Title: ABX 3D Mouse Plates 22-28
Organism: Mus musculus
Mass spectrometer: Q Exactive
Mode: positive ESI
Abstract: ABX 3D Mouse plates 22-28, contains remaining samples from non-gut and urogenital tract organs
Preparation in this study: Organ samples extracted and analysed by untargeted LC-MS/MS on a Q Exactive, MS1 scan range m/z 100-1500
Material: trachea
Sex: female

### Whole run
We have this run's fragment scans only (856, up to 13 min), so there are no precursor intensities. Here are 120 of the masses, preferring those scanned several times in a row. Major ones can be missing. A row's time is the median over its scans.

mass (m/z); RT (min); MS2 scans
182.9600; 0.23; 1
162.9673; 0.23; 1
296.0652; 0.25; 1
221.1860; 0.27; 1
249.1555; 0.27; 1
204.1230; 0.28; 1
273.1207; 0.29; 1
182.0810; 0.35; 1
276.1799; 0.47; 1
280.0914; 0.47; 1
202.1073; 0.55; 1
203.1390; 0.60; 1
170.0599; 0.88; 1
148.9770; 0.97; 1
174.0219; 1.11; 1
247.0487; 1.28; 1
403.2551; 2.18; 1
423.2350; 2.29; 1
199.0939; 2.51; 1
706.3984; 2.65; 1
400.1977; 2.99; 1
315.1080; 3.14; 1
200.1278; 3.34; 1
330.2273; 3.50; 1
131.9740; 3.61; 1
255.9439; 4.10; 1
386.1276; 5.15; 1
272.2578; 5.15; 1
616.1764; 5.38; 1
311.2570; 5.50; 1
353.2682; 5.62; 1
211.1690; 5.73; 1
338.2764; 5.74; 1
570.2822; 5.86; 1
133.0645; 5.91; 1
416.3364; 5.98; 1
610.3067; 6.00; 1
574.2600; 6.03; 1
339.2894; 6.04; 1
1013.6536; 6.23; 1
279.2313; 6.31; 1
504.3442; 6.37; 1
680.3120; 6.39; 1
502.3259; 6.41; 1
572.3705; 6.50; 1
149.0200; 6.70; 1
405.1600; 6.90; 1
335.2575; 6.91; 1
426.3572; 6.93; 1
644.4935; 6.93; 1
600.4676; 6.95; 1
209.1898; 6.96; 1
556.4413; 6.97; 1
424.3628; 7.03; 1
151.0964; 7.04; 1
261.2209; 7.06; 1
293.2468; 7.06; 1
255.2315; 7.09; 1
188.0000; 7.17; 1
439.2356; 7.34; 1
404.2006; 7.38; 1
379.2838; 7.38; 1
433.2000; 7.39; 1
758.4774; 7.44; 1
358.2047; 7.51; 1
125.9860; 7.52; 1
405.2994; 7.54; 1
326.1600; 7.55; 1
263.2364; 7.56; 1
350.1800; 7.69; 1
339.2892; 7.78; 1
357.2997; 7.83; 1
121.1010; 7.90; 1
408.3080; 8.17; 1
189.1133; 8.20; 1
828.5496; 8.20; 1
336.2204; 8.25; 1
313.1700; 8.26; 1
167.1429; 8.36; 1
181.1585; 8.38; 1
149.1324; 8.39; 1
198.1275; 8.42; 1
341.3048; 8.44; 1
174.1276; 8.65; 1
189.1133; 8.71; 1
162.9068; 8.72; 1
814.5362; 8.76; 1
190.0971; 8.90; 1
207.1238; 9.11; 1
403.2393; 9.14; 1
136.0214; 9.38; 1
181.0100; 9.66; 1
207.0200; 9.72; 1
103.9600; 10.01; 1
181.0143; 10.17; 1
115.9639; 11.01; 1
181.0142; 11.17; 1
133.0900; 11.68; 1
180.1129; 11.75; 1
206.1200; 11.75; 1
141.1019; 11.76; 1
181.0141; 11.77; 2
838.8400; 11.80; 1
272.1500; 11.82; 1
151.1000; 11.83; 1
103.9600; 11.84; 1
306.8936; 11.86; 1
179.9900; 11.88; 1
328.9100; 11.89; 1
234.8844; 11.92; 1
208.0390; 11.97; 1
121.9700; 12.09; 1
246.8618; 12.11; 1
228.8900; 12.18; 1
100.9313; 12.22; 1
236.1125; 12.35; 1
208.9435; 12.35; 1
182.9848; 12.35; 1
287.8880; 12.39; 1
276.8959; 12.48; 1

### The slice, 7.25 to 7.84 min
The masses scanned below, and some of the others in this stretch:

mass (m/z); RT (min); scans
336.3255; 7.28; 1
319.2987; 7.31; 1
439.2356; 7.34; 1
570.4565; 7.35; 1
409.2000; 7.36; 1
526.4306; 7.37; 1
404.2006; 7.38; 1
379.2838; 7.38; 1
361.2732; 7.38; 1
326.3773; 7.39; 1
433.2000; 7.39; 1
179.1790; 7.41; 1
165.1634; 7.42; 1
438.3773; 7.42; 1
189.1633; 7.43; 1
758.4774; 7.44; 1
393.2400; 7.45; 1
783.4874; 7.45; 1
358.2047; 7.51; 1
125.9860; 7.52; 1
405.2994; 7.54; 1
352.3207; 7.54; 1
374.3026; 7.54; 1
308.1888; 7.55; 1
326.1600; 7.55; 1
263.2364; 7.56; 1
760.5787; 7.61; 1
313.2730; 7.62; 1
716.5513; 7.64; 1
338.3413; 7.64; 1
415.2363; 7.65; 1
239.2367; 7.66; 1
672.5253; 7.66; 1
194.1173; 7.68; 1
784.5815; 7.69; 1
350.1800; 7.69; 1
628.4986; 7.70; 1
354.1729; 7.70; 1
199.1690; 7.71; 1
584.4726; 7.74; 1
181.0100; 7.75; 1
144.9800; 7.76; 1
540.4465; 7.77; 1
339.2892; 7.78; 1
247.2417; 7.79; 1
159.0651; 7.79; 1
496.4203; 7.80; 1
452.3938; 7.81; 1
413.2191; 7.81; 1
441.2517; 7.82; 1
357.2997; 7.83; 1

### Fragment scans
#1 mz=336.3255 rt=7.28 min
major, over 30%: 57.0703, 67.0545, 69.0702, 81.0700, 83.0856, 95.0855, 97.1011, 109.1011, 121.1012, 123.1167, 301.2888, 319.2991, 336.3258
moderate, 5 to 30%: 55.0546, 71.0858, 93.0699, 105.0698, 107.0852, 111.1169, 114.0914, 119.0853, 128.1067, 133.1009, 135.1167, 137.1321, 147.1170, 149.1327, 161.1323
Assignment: Likely formula C22H41NO ([M+H]+, ion C22H42NO+). Estimated probability 0.93.
Annotated peaks:
- 55.0546 = C4H7+
- 57.0703 = C4H9+
- 67.0545 = C5H7+
- 69.0702 = C5H9+
- 71.0858 = C5H11+
- 81.0700 = C6H9+
- 83.0856 = C6H11+
- 93.0699 = C7H9+
- 95.0855 = C7H11+
- 97.1011 = C7H13+
- 105.0698 = C8H9+
- 107.0852 = C8H11+
- 109.1011 = C8H13+
- 111.1169 = C8H15+
- 114.0914 = C6H12NO+
- 119.0853 = C9H11+
- 121.1012 = C9H13+
- 123.1167 = C9H15+
- 128.1067 = C7H14NO+
- 133.1009 = C10H13+
- 135.1167 = C10H15+
- 137.1321 = C10H17+
- 147.1170 = C11H15+
- 149.1327 = C11H17+
- 161.1323 = C12H17+
- 301.2888 = C22H37+
- 319.2991 = C22H39O+
- 336.3258 = C22H42NO+ precursor

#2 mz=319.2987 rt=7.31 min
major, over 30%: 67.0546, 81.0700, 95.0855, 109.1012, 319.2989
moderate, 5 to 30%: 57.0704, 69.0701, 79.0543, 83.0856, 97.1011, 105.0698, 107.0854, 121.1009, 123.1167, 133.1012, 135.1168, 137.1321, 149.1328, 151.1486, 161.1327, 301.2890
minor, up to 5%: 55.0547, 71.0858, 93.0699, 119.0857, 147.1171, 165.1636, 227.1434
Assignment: Appears at about the same time as scan 1, and together they fit one molecule, C22H41NO, as [M+H]+ there and [M+H-NH3]+ here. The ion is then C22H39O+.
Annotated peaks:
- 55.0547 = C4H7+
- 57.0704 = C4H9+
- 67.0546 = C5H7+
- 69.0701 = C5H9+
- 79.0543 = C6H7+
- 81.0700 = C6H9+
- 83.0856 = C6H11+
- 93.0699 = C7H9+
- 95.0855 = C7H11+
- 97.1011 = C7H13+
- 105.0698 = C8H9+
- 107.0854 = C8H11+
- 109.1012 = C8H13+
- 119.0857 = C9H11+
- 121.1009 = C9H13+
- 123.1167 = C9H15+
- 133.1012 = C10H13+
- 135.1168 = C10H15+
- 137.1321 = C10H17+
- 147.1171 = C11H15+
- 149.1328 = C11H17+
- 151.1486 = C11H19+
- 161.1327 = C12H17+
- 301.2890 = C22H37+
- 319.2989 = C22H39O+ precursor

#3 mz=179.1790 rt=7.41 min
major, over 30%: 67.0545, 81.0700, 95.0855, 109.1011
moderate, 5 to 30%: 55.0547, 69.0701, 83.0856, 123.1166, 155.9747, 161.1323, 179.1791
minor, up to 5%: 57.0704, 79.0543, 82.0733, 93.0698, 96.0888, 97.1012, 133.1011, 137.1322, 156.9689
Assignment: Composition C13H23+; not identified further. Estimated probability 1.00.
Annotated peaks:
- 55.0547 = C4H7+
- 67.0545 = C5H7+
- 69.0701 = C5H9+
- 79.0543 = C6H7+
- 81.0700 = C6H9+
- 83.0856 = C6H11+
- 95.0855 = C7H11+
- 97.1012 = C7H13+
- 109.1011 = C8H13+
- 123.1166 = C9H15+
- 179.1791 = C13H23+ precursor

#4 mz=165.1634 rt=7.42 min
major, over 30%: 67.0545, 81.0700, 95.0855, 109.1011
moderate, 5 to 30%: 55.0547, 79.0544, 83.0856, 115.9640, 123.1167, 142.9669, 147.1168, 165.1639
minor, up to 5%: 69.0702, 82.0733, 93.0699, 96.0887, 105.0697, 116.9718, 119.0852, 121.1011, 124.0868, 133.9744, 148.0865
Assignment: Composition C12H21+; not identified further. Estimated probability 1.00.
Annotated peaks:
- 55.0547 = C4H7+
- 67.0545 = C5H7+
- 69.0702 = C5H9+
- 79.0544 = C6H7+
- 81.0700 = C6H9+
- 83.0856 = C6H11+
- 95.0855 = C7H11+
- 109.1011 = C8H13+
- 123.1167 = C9H15+
- 165.1639 = C12H21+ precursor
Possible structures for C12H22O [M+H-H2O]+ (probability):
- Geosmin, CC1CCCC2(C)CCCCC12O: 0.06
- dodeca-3,5-dien-2-ol, CCCCCCC=CC=CC(C)O: 0.06
- CCC=CC=CC(O)CCCCC (in silico): 0.03
- not listed: 0.85

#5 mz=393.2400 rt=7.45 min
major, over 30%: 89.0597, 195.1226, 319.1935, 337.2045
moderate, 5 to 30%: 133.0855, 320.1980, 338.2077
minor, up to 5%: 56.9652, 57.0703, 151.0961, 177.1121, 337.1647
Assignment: Composition C21H38KO4+; not identified further. Another ion of the same compound would help confirm this. Some main peaks are unassigned, so the spectrum may be mixed.

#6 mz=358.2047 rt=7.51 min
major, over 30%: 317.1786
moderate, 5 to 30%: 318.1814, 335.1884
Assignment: Formula candidates: C18H32NO4S+ 0.16. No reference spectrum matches.

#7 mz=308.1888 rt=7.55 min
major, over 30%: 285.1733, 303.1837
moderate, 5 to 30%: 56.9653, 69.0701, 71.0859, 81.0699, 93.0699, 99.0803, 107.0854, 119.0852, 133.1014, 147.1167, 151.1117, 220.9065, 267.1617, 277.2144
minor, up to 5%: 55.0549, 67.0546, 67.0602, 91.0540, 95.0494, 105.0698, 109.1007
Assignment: By mass alone: 147.1167 C11H15+, 133.1014 C10H13+, 119.0852 C9H11+, 107.0854 C8H11+, 99.0803 C6H11O+, 93.0699 C7H9+, 81.0699 C6H9+, 71.0859 C5H11+, 69.0701 C5H9+. No confident formula. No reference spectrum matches.

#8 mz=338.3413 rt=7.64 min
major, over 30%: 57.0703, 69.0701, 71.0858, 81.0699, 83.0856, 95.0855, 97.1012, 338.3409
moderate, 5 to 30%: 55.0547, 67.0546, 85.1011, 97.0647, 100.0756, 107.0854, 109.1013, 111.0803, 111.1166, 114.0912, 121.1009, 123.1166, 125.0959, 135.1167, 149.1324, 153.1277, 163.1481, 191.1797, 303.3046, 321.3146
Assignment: Likely formula C22H43NO ([M+H]+, ion C22H44NO+). Estimated probability 0.93. Likely class: Fatty Acyls.
Annotated peaks:
- 55.0547 = C4H7+
- 57.0703 = C4H9+
- 67.0546 = C5H7+
- 69.0701 = C5H9+
- 71.0858 = C5H11+
- 81.0699 = C6H9+
- 83.0856 = C6H11+
- 85.1011 = C6H13+
- 95.0855 = C7H11+
- 97.0647 = C6H9O+
- 97.1012 = C7H13+
- 100.0756 = C5H10NO+
- 107.0854 = C8H11+
- 109.1013 = C8H13+
- 111.0803 = C7H11O+
- 111.1166 = C8H15+
- 114.0912 = C6H12NO+
- 121.1009 = C9H13+
- 123.1166 = C9H15+
- 125.0959 = C8H13O+
- 135.1167 = C10H15+
- 149.1324 = C11H17+
- 153.1277 = C10H17O+
- 163.1481 = C12H19+
- 303.3046 = C22H39+
- 321.3146 = C22H41O+
- 338.3409 = C22H44NO+ precursor

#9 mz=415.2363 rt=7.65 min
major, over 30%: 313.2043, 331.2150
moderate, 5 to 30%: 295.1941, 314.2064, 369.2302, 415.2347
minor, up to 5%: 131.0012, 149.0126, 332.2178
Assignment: Losses from the precursor: CH2O2 to 369.2302. Formula candidates: C19H35N4O4S+ 0.17. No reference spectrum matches.

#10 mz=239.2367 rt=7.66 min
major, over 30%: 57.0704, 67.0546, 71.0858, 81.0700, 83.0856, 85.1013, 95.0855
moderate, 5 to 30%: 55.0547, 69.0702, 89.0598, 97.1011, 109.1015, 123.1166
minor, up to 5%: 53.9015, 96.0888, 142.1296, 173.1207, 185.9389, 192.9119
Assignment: Composition C16H31O+; not identified further. Estimated probability 1.00. Likely class: Fatty Acyls.
Annotated peaks:
- 55.0547 = C4H7+
- 57.0704 = C4H9+
- 67.0546 = C5H7+
- 69.0702 = C5H9+
- 71.0858 = C5H11+
- 81.0700 = C6H9+
- 83.0856 = C6H11+
- 85.1013 = C6H13+
- 95.0855 = C7H11+
- 97.1011 = C7H13+
- 109.1015 = C8H13+
- 123.1166 = C9H15+

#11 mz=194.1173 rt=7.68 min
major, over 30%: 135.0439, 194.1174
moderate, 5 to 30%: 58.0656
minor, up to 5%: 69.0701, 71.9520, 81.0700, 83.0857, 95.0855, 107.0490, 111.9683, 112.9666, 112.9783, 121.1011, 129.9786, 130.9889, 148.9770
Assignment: [M]+ of C11H16NO2; best candidate, uncertain: (4-carboxyphenyl)methyl-trimethylazanium, C[N+](C)(C)Cc1ccc(C(=O)O)cc1. Estimated probability 0.56.
Annotated peaks:
- 58.0656 = C3H8N+
- 69.0701 = C5H9+
- 95.0855 = C7H11+
- 107.0490 = C7H7O+
- 135.0439 = C8H7O2+
- 194.1174 = C11H16NO2+ precursor
Possible structures for C11H16NO2 [M]+ (probability):
- (4-carboxyphenyl)methyl-trimethylazanium, C[N+](C)(C)Cc1ccc(C(=O)O)cc1: 0.56
- (3-carboxyphenyl)methyl-trimethylazanium, C[N+](C)(C)Cc1cccc(C(=O)O)c1: 0.06
- not listed: 0.38

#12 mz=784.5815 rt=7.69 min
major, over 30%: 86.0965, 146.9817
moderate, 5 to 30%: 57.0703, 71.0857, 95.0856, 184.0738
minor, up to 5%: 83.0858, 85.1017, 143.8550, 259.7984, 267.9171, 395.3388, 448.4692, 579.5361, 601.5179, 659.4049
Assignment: Likely formula C42H84NO8P ([M+Na]+, ion C42H84NNaO8P+). Estimated probability 0.94. Likely class: Glycerophospholipids.
Annotated peaks:
- 57.0703 = C4H9+
- 71.0857 = C5H11+
- 83.0858 = C6H11+
- 86.0965 = C5H12N+
- 95.0856 = C7H11+
- 146.9817 = C2H5NaO4P+
- 579.5361 = C37H71O4+

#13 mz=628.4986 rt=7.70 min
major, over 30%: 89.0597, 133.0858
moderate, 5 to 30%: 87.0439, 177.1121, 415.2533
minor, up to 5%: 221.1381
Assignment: [M+NH4]+ of C32H66O10; a weak lead is CCCCCCCCCCCCCCOCCOCCOCCOCCOCCOCCOCCOCCOCCO or something close to it. Estimated probability 0.66. Likely class: Organooxygen compounds.
Annotated peaks:
- 87.0439 = C4H7O2+
- 89.0597 = C4H9O2+
- 133.0858 = C6H13O3+
- 177.1121 = C8H17O4+
- 415.2533 = C18H39O10+

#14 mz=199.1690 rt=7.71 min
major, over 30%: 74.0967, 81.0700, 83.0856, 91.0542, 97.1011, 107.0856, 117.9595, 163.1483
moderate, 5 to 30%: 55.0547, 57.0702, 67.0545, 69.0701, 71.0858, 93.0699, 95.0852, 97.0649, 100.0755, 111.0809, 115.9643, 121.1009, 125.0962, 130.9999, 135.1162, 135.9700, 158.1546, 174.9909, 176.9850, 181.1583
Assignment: Likely formula C12H22O2 ([M+H]+, ion C12H23O2+). Estimated probability 0.84.
Annotated peaks:
- 55.0547 = C4H7+
- 57.0702 = C4H9+
- 67.0545 = C5H7+
- 69.0701 = C5H9+
- 71.0858 = C5H11+
- 81.0700 = C6H9+
- 83.0856 = C6H11+
- 91.0542 = C7H7+
- 93.0699 = C7H9+
- 95.0852 = C7H11+
- 97.0649 = C6H9O+
- 97.1011 = C7H13+
- 107.0856 = C8H11+
- 111.0809 = C7H11O+
- 121.1009 = C9H13+
- 125.0962 = C8H13O+
- 135.1162 = C10H15+
- 163.1483 = C12H19+
- 181.1583 = C12H21O+

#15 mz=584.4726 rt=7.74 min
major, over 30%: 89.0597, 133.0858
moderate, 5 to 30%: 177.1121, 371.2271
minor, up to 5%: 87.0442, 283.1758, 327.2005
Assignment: [M+NH4]+ of C30H62O9; a weak lead is CCCCCCCCCCCCCCOCCOCCOCCOCCOCCOCCOCCOCCO or something close to it. Estimated probability 0.60. Likely class: Organooxygen compounds.
Annotated peaks:
- 89.0597 = C4H9O2+
- 133.0858 = C6H13O3+
- 177.1121 = C8H17O4+
- 371.2271 = C16H35O9+

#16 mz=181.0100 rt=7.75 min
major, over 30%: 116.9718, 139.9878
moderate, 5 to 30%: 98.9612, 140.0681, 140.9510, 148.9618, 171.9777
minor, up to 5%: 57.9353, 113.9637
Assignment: Likely inorganic or metal-containing ion. Estimated probability 0.80.

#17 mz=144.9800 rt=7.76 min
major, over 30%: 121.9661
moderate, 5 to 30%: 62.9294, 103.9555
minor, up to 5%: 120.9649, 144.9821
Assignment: Likely inorganic or metal-containing ion. Estimated probability 0.80.

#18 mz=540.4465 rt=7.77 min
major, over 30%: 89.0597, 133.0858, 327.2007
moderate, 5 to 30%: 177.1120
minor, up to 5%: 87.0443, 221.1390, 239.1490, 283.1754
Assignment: [M+NH4]+ of C28H58O8; a weak lead is CCCCCCCCCCCCCCOCCOCCOCCOCCOCCOCCOCCO or something close to it. Estimated probability 0.61. Likely class: Organooxygen compounds.
Annotated peaks:
- 327.2007 = C14H31O8+

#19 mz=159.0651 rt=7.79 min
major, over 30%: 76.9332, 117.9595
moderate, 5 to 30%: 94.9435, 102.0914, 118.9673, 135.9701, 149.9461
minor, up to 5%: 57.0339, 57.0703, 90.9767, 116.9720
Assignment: Likely inorganic or metal-containing ion. Estimated probability 0.80.

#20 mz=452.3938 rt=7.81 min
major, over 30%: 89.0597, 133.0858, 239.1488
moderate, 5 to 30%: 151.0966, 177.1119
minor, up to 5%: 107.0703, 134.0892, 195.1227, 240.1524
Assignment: Likely CCCCCCCCCCCCCCOCCOCCOCCOCCOCCO or a close isomer (C24H50O6, [M+NH4]+). Estimated probability 0.75. Likely class: Organooxygen compounds.
Annotated peaks:
- 151.0966 = C6H15O4+
- 239.1488 = C10H23O6+

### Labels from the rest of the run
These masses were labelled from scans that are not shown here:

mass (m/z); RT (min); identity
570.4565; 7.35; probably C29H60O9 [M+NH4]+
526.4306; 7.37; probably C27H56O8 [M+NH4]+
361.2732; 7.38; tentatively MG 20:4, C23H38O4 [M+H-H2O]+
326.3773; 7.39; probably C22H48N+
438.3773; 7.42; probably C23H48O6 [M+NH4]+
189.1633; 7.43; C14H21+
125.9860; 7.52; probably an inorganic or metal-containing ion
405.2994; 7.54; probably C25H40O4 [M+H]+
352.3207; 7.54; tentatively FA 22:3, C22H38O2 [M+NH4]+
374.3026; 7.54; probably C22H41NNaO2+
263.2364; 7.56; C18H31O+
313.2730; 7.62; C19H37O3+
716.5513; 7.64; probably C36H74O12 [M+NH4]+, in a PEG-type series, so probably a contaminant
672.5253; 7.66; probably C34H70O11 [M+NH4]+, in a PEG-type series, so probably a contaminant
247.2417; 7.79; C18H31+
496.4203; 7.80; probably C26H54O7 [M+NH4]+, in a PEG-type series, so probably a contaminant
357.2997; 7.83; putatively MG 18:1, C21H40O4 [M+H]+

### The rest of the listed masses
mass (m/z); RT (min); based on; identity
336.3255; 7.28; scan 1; probably C22H41NO [M+H]+
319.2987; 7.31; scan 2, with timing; probably [M+H-NH3]+ of the molecule that gives 336.3255 (C22H41NO)
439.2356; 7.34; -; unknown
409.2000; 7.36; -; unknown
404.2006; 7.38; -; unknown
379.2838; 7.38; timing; probably [M+H]+ of the molecule that gives 361.2732 (tentatively MG 20:4)
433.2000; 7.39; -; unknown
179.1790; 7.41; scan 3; C13H23+
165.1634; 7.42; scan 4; C12H21+
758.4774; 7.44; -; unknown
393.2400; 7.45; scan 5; probably C21H38KO4+ (the spectrum may be mixed)
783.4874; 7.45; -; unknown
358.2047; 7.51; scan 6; unknown
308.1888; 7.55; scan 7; unknown
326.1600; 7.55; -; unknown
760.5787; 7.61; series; probably a PEG-type polymer or detergent, one of a series 44.026 Da apart in neutral mass
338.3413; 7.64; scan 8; probably C22H43NO [M+H]+
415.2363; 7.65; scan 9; unknown
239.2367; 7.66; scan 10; C16H31O+
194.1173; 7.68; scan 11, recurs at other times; tentatively (4-carboxyphenyl)methyl-trimethylazanium, C11H16NO2 [M]+, usually a lab contaminant (perhaps background, or a peak's tail)
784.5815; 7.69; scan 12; probably C42H84NO8P [M+Na]+
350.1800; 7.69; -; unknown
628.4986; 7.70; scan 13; tentatively CCCCCCCCCCCCCCOCCOCCOCCOCCOCCOCCOCCOCCOCCO or an isomer, C32H66O10 [M+NH4]+, usually a lab contaminant
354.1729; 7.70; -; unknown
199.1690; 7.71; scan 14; probably C12H22O2 [M+H]+
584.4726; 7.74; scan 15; tentatively CCCCCCCCCCCCCCOCCOCCOCCOCCOCCOCCOCCOCCO or an isomer, C30H62O9 [M+NH4]+, usually a lab contaminant
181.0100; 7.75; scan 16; probably an inorganic or metal-containing ion
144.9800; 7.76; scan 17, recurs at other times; probably an inorganic or metal-containing ion (perhaps background, or a peak's tail)
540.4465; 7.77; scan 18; tentatively CCCCCCCCCCCCCCOCCOCCOCCOCCOCCOCCOCCO or an isomer, C28H58O8 [M+NH4]+, usually a lab contaminant
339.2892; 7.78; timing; probably [M+H-H2O]+ of the molecule that gives 357.2997 (putatively MG 18:1)
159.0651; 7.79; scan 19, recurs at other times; probably an inorganic or metal-containing ion (perhaps background, or a peak's tail)
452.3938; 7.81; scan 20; likely CCCCCCCCCCCCCCOCCOCCOCCOCCOCCO or an isomer, C24H50O6 [M+NH4]+, usually a lab contaminant
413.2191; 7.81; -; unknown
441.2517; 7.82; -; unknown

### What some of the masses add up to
- At 7.28 min, 2 masses probably come from one molecule, C22H41NO: 336.3255 [M+H]+ and 319.2987 [M+H-NH3]+.
- At 7.38 min, 2 masses probably come from one molecule, tentatively MG 20:4 (C23H38O4): 361.2732 [M+H-H2O]+ and 379.2838 [M+H]+.
- At 7.83 min, 2 masses probably come from one molecule, putatively MG 18:1 (C21H40O4): 357.2997 [M+H]+ and 339.2892 [M+H-H2O]+.